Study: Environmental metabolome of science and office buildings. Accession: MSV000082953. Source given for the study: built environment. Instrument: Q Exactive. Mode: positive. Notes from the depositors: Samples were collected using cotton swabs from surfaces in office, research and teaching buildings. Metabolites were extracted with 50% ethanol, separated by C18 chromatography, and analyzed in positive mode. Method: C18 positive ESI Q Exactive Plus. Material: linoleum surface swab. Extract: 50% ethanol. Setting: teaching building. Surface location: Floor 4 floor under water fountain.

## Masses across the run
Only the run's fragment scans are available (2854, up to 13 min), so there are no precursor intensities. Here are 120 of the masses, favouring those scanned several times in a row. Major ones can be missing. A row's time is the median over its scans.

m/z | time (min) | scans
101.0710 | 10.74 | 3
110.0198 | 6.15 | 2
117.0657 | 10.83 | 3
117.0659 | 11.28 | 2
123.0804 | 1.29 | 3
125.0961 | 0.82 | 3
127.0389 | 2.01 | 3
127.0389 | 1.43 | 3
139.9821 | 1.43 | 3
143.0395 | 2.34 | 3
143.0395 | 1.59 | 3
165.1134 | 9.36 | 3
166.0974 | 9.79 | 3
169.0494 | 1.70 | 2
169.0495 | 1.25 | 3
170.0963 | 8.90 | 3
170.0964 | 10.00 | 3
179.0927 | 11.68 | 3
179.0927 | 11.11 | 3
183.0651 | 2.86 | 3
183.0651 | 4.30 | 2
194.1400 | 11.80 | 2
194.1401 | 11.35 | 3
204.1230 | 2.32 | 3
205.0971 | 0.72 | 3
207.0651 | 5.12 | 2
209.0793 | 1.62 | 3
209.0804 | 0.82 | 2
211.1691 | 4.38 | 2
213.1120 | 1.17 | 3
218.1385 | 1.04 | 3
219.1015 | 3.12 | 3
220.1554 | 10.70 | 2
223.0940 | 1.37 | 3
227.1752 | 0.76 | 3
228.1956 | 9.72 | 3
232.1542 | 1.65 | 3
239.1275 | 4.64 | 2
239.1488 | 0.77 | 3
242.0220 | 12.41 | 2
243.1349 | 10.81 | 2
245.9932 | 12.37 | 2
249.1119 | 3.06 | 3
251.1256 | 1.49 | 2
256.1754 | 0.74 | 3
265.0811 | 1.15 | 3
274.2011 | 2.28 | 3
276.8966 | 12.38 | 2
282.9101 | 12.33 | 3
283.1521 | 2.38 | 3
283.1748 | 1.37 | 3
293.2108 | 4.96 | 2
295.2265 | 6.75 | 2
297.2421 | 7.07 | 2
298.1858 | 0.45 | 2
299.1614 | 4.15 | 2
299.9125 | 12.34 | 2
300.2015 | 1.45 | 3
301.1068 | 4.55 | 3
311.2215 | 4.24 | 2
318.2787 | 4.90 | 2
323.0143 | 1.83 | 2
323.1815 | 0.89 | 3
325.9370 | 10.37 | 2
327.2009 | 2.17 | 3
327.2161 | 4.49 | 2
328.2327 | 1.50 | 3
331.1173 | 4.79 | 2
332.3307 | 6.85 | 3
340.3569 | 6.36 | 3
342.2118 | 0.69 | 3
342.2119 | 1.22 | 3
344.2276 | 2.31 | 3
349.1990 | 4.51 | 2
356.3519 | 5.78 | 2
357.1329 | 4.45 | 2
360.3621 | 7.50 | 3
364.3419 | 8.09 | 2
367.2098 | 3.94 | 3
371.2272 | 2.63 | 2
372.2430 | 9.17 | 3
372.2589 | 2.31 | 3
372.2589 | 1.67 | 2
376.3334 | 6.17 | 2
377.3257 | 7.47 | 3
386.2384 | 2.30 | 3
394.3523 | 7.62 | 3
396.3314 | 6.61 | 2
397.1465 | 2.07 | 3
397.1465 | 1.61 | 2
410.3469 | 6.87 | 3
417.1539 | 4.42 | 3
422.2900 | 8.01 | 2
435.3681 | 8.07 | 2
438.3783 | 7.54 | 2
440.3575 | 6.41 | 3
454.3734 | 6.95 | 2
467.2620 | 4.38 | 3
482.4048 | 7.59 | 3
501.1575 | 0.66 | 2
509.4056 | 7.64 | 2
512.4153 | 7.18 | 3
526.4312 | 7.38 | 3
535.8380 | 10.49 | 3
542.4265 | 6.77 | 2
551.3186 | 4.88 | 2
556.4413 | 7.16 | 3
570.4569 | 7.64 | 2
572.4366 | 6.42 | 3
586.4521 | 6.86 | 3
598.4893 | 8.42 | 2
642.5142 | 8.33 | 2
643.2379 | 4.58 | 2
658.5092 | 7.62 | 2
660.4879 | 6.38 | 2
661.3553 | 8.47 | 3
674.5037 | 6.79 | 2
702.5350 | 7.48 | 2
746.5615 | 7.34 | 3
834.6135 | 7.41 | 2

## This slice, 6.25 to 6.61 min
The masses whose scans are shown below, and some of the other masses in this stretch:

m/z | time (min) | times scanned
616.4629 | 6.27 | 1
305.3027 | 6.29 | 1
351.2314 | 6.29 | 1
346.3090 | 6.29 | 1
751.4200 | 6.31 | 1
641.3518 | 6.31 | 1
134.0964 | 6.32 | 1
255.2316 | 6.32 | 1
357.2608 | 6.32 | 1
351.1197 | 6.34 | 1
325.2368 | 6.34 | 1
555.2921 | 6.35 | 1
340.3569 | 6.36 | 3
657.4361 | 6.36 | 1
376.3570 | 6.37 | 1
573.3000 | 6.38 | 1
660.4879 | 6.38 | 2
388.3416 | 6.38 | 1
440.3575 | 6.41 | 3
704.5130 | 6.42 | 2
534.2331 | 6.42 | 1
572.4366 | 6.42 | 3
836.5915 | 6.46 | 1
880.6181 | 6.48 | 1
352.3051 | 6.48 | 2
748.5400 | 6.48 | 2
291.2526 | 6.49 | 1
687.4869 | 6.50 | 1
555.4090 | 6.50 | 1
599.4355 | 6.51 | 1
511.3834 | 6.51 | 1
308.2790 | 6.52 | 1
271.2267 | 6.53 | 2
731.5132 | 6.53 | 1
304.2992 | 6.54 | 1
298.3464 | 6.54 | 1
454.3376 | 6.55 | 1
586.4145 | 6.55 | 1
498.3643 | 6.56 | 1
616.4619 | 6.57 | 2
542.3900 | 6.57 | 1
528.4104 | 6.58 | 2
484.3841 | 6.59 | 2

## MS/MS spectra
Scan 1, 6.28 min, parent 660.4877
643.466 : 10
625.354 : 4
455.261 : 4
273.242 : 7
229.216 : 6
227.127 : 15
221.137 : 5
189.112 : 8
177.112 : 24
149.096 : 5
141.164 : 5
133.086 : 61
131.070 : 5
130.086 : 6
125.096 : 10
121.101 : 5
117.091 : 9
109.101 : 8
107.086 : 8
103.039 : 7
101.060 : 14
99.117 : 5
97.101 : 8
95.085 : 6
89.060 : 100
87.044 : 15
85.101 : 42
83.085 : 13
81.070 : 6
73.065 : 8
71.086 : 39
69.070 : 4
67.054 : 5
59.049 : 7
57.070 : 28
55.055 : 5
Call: Tentatively CCCCCCCCCCOCCOCCOCCOCCOCCOCCOCCOCCOCCOCCOCCO or a related isomer (C32H66O12, [M+NH4]+). Likely class: Organooxygen compounds.

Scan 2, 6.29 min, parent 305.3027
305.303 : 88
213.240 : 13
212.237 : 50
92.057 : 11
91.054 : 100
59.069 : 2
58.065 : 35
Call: [M]+ of C21H38N: Benzododecinium, CCCCCCCCCCCC[N+](C)(C)Cc1ccccc1, or an isomer much like it. Likely class: Benzene and substituted derivatives. What was isolated is the M+1 isotope of that ion.

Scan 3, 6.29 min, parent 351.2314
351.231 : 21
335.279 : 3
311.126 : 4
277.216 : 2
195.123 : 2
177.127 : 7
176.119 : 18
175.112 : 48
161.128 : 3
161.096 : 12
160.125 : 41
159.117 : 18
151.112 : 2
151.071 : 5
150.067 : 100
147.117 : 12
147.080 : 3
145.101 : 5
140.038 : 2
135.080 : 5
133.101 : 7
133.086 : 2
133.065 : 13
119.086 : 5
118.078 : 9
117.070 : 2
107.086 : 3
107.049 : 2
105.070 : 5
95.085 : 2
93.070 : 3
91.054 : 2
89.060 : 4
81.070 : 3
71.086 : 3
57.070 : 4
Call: Formula only (level 4): ion C24H31O2+; adduct uncertain.

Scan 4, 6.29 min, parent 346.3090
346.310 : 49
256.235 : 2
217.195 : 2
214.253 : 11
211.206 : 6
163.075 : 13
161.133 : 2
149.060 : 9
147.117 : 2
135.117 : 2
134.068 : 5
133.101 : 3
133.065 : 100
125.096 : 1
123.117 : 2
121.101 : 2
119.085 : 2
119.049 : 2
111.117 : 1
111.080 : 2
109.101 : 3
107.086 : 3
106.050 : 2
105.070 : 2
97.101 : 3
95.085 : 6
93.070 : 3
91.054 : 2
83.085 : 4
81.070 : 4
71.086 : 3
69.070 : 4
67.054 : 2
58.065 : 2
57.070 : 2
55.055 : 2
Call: Best ion formula, uncertain: C23H40NO+.

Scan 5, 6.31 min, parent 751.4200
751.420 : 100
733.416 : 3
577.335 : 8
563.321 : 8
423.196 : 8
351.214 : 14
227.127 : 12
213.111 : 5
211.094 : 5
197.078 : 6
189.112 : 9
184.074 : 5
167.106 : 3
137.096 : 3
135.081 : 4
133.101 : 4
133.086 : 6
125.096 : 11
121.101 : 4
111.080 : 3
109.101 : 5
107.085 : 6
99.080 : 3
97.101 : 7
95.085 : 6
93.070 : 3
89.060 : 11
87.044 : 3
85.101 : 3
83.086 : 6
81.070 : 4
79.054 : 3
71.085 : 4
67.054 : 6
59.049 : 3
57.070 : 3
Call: Fragments with one fitting formula: 125.096 C8H13O+, 97.101 C7H13+, 95.085 C7H11+, 89.060 C4H9O2+, 83.086 C6H11+.

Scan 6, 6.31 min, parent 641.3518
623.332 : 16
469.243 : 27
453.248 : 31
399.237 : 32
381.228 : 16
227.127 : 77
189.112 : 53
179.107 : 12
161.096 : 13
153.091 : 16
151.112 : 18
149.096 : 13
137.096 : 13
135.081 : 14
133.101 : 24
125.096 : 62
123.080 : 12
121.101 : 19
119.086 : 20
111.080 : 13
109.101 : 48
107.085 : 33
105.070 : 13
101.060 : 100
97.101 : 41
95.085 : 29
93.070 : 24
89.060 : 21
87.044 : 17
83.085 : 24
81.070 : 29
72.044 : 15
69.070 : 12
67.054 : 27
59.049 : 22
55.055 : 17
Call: Best ion formula, uncertain: C33H53O12+.

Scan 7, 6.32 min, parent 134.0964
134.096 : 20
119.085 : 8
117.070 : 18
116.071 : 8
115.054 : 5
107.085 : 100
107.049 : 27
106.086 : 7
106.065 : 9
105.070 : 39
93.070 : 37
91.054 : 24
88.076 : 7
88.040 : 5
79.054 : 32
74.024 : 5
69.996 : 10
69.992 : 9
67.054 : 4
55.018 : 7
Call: Assigned product ions: 117.070 C9H9+, 107.085 C8H11+, 105.070 C8H9+, 93.070 C7H9+, 91.054 C7H7+, 79.054 C6H7+. Ion formula C9H12N+; adduct and structure open.

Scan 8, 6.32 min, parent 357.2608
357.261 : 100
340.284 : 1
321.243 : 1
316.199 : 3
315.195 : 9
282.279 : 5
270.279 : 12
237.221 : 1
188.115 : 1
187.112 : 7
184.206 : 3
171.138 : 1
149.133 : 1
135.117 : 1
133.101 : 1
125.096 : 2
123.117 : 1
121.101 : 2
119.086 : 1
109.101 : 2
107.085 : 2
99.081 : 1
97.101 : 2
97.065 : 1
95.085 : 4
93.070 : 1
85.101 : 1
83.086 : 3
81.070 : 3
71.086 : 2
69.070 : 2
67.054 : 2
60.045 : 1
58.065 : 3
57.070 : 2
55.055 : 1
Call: Best ion formula, uncertain: C18H38NaO5+. Another ion of the same compound would help confirm this.

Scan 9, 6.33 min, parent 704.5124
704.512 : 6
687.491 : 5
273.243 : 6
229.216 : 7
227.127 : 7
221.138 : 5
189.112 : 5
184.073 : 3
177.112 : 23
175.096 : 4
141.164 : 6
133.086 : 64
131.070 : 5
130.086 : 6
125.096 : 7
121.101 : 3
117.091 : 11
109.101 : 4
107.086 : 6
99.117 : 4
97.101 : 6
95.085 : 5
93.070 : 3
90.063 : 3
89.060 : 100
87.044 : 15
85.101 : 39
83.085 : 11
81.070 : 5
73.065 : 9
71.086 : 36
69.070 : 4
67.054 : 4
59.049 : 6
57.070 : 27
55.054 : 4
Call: Tentatively CCCCCCCCCCOCCOCCOCCOCCOCCOCCOCCOCCOCCOCCOCCOCCO or a related isomer (C34H70O13, [M+NH4]+). Likely class: Organooxygen compounds.

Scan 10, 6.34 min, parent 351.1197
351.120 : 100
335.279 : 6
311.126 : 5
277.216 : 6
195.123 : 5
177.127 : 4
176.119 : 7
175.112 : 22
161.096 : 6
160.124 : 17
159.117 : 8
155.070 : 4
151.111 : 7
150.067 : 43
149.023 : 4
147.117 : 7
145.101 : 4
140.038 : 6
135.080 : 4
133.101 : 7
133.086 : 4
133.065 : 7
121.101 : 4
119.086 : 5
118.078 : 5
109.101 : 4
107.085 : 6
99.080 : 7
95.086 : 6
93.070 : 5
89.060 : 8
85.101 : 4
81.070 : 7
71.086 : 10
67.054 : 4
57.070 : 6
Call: Tentatively 2-(2-benzoyloxyethoxy)ethyl 4-methylbenzoate, Cc1ccc(C(=O)OCCOCCOC(=O)c2ccccc2)cc1 (C19H20O5, [M+Na]+). Likely class: Benzene and substituted derivatives. Another ion of the same compound would help confirm this.

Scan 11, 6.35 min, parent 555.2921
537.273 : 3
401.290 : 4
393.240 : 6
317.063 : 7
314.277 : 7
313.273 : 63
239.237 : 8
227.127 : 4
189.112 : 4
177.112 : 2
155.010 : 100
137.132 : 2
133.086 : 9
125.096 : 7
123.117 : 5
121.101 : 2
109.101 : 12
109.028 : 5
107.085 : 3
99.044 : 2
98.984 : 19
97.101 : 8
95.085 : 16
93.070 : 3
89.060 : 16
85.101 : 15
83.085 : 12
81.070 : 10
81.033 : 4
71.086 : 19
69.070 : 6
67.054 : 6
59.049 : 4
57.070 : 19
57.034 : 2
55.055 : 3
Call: Fragment formulas: 313.273 C19H37O3+, 155.010 C3H8O5P+, 98.984 H4O4P+, 95.085 C7H11+, 71.086 C5H11+, 57.070 C4H9+. Likely the lipid LPI 16:0 (C25H49O12P, [M+H-H2O]+).

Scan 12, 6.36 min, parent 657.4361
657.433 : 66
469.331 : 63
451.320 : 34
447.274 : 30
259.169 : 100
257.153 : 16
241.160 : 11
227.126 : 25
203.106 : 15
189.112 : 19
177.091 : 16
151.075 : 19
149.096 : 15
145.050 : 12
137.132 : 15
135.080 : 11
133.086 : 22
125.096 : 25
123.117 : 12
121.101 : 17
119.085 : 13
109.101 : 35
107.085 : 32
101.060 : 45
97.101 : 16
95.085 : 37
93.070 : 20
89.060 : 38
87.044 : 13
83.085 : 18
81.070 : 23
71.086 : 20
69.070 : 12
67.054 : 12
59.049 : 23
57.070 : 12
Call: Best ion formula, uncertain: C39H61O8+. The call may need more than this one scan.
Ranked candidates for C39H60O8 [M+H]+:
  CC(C)(C)c1cc(CCC(=O)OCC(CO)(CO)COC(=O)CCc2cc(C(C)(C)C)c(O)c(C(C)(C)C)c2)cc(C(C)(C)C)c1O, p=0.36
  CC(C)(C)c1cc(CCC(=O)OCC(C)(COC(=O)CCc2cc(C(C)(C)C)c(O)c(C(C)(C)C)c2)C(O)O)cc(C(C)(C)C)c1O, p=0.03
  none of these, p=0.61

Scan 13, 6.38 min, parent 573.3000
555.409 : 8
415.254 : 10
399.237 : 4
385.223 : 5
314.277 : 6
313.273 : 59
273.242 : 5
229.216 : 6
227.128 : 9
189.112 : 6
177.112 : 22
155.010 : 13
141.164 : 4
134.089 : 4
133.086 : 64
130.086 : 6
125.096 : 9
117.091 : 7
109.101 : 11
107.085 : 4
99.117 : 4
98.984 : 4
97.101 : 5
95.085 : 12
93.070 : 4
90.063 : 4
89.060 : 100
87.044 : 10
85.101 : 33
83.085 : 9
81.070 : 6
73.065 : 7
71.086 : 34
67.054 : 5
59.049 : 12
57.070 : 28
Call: Fragments with one fitting formula: 133.086 C6H13O3+, 89.060 C4H9O2+, 85.101 C6H13+, 71.086 C5H11+, 57.070 C4H9+.

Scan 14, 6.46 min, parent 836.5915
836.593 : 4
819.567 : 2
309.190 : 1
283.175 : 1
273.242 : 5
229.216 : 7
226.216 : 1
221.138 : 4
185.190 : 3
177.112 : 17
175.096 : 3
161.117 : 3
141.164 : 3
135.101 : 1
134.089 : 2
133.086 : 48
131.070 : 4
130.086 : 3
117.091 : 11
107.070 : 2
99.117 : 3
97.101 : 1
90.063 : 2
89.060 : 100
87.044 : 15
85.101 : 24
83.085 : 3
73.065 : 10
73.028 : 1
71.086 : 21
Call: Fragments: 133.086 C6H13O3+, 89.060 C4H9O2+, 85.101 C6H13+. C40H86NO16+; most likely C40H82O16 as [M+NH4]+. No structure assigned. Likely class: Organooxygen compounds.
Ranked candidates for C40H82O16 [M+NH4]+:
  CCCCCCCCCCOCCOCCOCCOCCOCCOCCOCCOCCOCCOCCOCCOCCOCCOCCOCCO, p=0.43
  none of these, p=0.57

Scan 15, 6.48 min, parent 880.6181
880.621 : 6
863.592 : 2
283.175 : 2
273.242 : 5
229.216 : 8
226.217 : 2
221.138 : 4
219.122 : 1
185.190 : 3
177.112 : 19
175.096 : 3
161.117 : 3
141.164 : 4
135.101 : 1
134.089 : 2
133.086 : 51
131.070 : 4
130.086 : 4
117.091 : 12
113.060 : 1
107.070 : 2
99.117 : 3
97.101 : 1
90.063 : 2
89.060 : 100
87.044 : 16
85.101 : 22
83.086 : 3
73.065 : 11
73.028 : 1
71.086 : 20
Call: Fragment formulas: 133.086 C6H13O3+, 89.060 C4H9O2+, 85.101 C6H13+. C42H90NO17+; most likely C42H86O17 as [M+NH4]+. No structure assigned. Likely class: Organooxygen compounds.

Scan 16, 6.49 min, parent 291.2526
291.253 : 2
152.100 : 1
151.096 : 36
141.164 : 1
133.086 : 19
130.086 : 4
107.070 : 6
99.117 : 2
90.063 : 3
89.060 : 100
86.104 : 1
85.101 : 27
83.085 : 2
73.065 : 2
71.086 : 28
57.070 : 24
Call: Fragment formulas: 151.096 C6H15O4+, 71.086 C5H11+. Ion formula C16H35O4+; adduct and structure open. Likely class: Organooxygen compounds.

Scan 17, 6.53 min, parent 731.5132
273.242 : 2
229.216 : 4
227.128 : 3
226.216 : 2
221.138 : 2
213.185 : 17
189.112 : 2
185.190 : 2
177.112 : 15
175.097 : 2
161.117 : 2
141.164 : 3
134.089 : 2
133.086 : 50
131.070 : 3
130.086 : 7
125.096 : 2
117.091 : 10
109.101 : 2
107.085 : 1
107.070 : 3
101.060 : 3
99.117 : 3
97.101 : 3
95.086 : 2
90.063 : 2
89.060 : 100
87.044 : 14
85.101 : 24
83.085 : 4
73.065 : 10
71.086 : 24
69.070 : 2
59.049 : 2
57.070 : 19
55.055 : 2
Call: Ion formula C36H75O14+; adduct and structure open. Likely class: Organooxygen compounds.

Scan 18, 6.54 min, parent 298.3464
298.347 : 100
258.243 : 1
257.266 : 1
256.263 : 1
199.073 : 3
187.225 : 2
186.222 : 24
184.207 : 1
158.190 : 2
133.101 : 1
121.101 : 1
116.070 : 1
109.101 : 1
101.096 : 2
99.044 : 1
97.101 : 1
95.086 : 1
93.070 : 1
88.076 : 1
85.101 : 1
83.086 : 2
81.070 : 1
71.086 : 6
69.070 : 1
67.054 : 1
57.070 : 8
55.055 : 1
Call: Assigned product ions: 186.222 C12H28N+, 57.070 C4H9+. Ion formula C20H44N+; adduct and structure open. Likely class: Organonitrogen compounds.

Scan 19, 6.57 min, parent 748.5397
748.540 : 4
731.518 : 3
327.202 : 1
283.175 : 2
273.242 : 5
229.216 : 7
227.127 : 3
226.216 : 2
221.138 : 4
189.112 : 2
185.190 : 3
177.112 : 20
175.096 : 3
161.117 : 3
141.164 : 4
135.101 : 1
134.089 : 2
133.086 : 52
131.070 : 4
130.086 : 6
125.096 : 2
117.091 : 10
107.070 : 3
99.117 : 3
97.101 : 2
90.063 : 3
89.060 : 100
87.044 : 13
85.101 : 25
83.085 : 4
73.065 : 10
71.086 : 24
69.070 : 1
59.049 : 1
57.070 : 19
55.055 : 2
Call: Assigned product ions: 133.086 C6H13O3+, 89.060 C4H9O2+. Tentatively CCCCCCCCCCOCCOCCOCCOCCOCCOCCOCCOCCOCCOCCOCCOCCOCCO or a related isomer (C36H74O14, [M+NH4]+). Likely class: Organooxygen compounds.

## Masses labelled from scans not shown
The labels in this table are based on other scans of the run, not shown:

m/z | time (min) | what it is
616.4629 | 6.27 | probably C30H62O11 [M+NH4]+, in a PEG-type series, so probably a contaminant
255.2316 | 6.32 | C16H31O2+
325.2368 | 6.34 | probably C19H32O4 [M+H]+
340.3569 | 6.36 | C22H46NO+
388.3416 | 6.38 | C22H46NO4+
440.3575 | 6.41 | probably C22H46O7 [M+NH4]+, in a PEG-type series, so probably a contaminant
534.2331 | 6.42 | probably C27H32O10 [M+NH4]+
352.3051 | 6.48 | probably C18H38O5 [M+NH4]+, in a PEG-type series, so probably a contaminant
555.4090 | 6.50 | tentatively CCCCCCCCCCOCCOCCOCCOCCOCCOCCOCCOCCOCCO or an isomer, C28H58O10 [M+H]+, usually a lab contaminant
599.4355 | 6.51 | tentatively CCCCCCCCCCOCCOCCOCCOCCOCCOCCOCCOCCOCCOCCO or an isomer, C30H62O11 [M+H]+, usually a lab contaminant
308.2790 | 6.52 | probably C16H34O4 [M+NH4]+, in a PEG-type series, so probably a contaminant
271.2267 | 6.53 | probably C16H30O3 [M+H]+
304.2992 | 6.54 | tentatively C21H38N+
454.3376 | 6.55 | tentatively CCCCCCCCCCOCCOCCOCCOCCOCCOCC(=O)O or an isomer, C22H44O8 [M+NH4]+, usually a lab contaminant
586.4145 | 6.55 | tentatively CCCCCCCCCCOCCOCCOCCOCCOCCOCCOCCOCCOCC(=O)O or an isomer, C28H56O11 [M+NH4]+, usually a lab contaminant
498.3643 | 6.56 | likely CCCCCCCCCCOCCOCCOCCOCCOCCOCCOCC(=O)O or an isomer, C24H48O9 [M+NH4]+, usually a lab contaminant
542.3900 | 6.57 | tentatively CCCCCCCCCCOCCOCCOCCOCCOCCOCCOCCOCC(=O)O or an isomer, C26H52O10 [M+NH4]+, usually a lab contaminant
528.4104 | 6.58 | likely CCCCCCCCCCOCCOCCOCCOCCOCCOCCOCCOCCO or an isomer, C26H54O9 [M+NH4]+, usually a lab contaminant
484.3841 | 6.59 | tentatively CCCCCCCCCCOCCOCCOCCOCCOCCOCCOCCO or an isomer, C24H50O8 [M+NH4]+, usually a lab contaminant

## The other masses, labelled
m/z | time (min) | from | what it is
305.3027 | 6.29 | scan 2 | perhaps an isotope peak of C21H38N+
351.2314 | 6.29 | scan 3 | C24H31O2+
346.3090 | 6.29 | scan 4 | tentatively C23H40NO+
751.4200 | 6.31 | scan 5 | unlabelled
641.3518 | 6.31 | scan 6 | tentatively C33H53O12+
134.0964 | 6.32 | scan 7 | C9H12N+
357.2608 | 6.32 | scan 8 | tentatively C18H38NaO5+
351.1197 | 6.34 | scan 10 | tentatively 2-(2-benzoyloxyethoxy)ethyl 4-methylbenzoate, C19H20O5 [M+Na]+, usually a lab contaminant
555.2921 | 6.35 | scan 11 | likely LPI 16:0, C25H49O12P [M+H-H2O]+
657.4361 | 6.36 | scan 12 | tentatively C39H61O8+
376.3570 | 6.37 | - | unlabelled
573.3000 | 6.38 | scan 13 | unlabelled
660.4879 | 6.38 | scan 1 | tentatively CCCCCCCCCCOCCOCCOCCOCCOCCOCCOCCOCCOCCOCCOCCO or an isomer, C32H66O12 [M+NH4]+, usually a lab contaminant
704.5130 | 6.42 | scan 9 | tentatively CCCCCCCCCCOCCOCCOCCOCCOCCOCCOCCOCCOCCOCCOCCOCCO or an isomer, C34H70O13 [M+NH4]+, usually a lab contaminant
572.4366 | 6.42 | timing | probably [M+NH4]+ of the molecule that gives 555.4090 (tentatively CCCCCCCCCCOCCOCCOCCOCCOCCOCCOCCOCCOCCO or an isomer), usually a lab contaminant
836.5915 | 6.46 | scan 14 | probably C40H82O16 [M+NH4]+, in a PEG-type series, so probably a contaminant
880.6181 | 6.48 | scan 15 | probably C42H86O17 [M+NH4]+, in a PEG-type series, so probably a contaminant
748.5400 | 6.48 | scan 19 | tentatively CCCCCCCCCCOCCOCCOCCOCCOCCOCCOCCOCCOCCOCCOCCOCCOCCO or an isomer, C36H74O14 [M+NH4]+, usually a lab contaminant
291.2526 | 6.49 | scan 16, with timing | probably [M+H]+ of the molecule that gives 308.2790 (C16H34O4), in a PEG-type series, so probably a contaminant
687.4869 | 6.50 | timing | probably [M+H]+ of the molecule that gives 704.5130 (C34H70O13), usually a lab contaminant
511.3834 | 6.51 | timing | probably [M+H]+ of the molecule that gives 528.4104 (likely CCCCCCCCCCOCCOCCOCCOCCOCCOCCOCCOCCO or an isomer), usually a lab contaminant
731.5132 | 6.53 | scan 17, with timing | probably [M+H]+ of the molecule that gives 748.5400 (C36H74O14), usually a lab contaminant
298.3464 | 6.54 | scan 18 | C20H44N+
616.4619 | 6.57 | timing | probably [M+NH4]+ of the molecule that gives 599.4355 (tentatively CCCCCCCCCCOCCOCCOCCOCCOCCOCCOCCOCCOCCOCCO or an isomer), usually a lab contaminant

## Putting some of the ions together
- At 6.42 min, 2 masses probably come from one molecule, tentatively CCCCCCCCCCOCCOCCOCCOCCOCCOCCOCCOCCOCCOCCOCCOCCO or an isomer (C34H70O13), usually a lab contaminant: 704.5130 [M+NH4]+ and 687.4869 [M+H]+.
- At 6.48 min, 2 masses probably come from one molecule, tentatively CCCCCCCCCCOCCOCCOCCOCCOCCOCCOCCOCCOCCOCCOCCOCCOCCO or an isomer (C36H74O14), usually a lab contaminant: 748.5400 [M+NH4]+ and 731.5132 [M+H]+.
- At 6.50 min, 2 masses probably come from one molecule, tentatively CCCCCCCCCCOCCOCCOCCOCCOCCOCCOCCOCCOCCO or an isomer (C28H58O10), usually a lab contaminant: 555.4090 [M+H]+ and 572.4366 [M+NH4]+.
- At 6.51 min, 2 masses probably come from one molecule, tentatively CCCCCCCCCCOCCOCCOCCOCCOCCOCCOCCOCCOCCOCCO or an isomer (C30H62O11), usually a lab contaminant: 599.4355 [M+H]+ and 616.4619 [M+NH4]+.
- At 6.52 min, 2 masses probably come from one molecule, C16H34O4, in a PEG-type series, so probably a contaminant: 308.2790 [M+NH4]+ and 291.2526 [M+H]+.
- At 6.58 min, 2 masses probably come from one molecule, likely CCCCCCCCCCOCCOCCOCCOCCOCCOCCOCCOCCO or an isomer (C26H54O9), usually a lab contaminant: 528.4104 [M+NH4]+ and 511.3834 [M+H]+.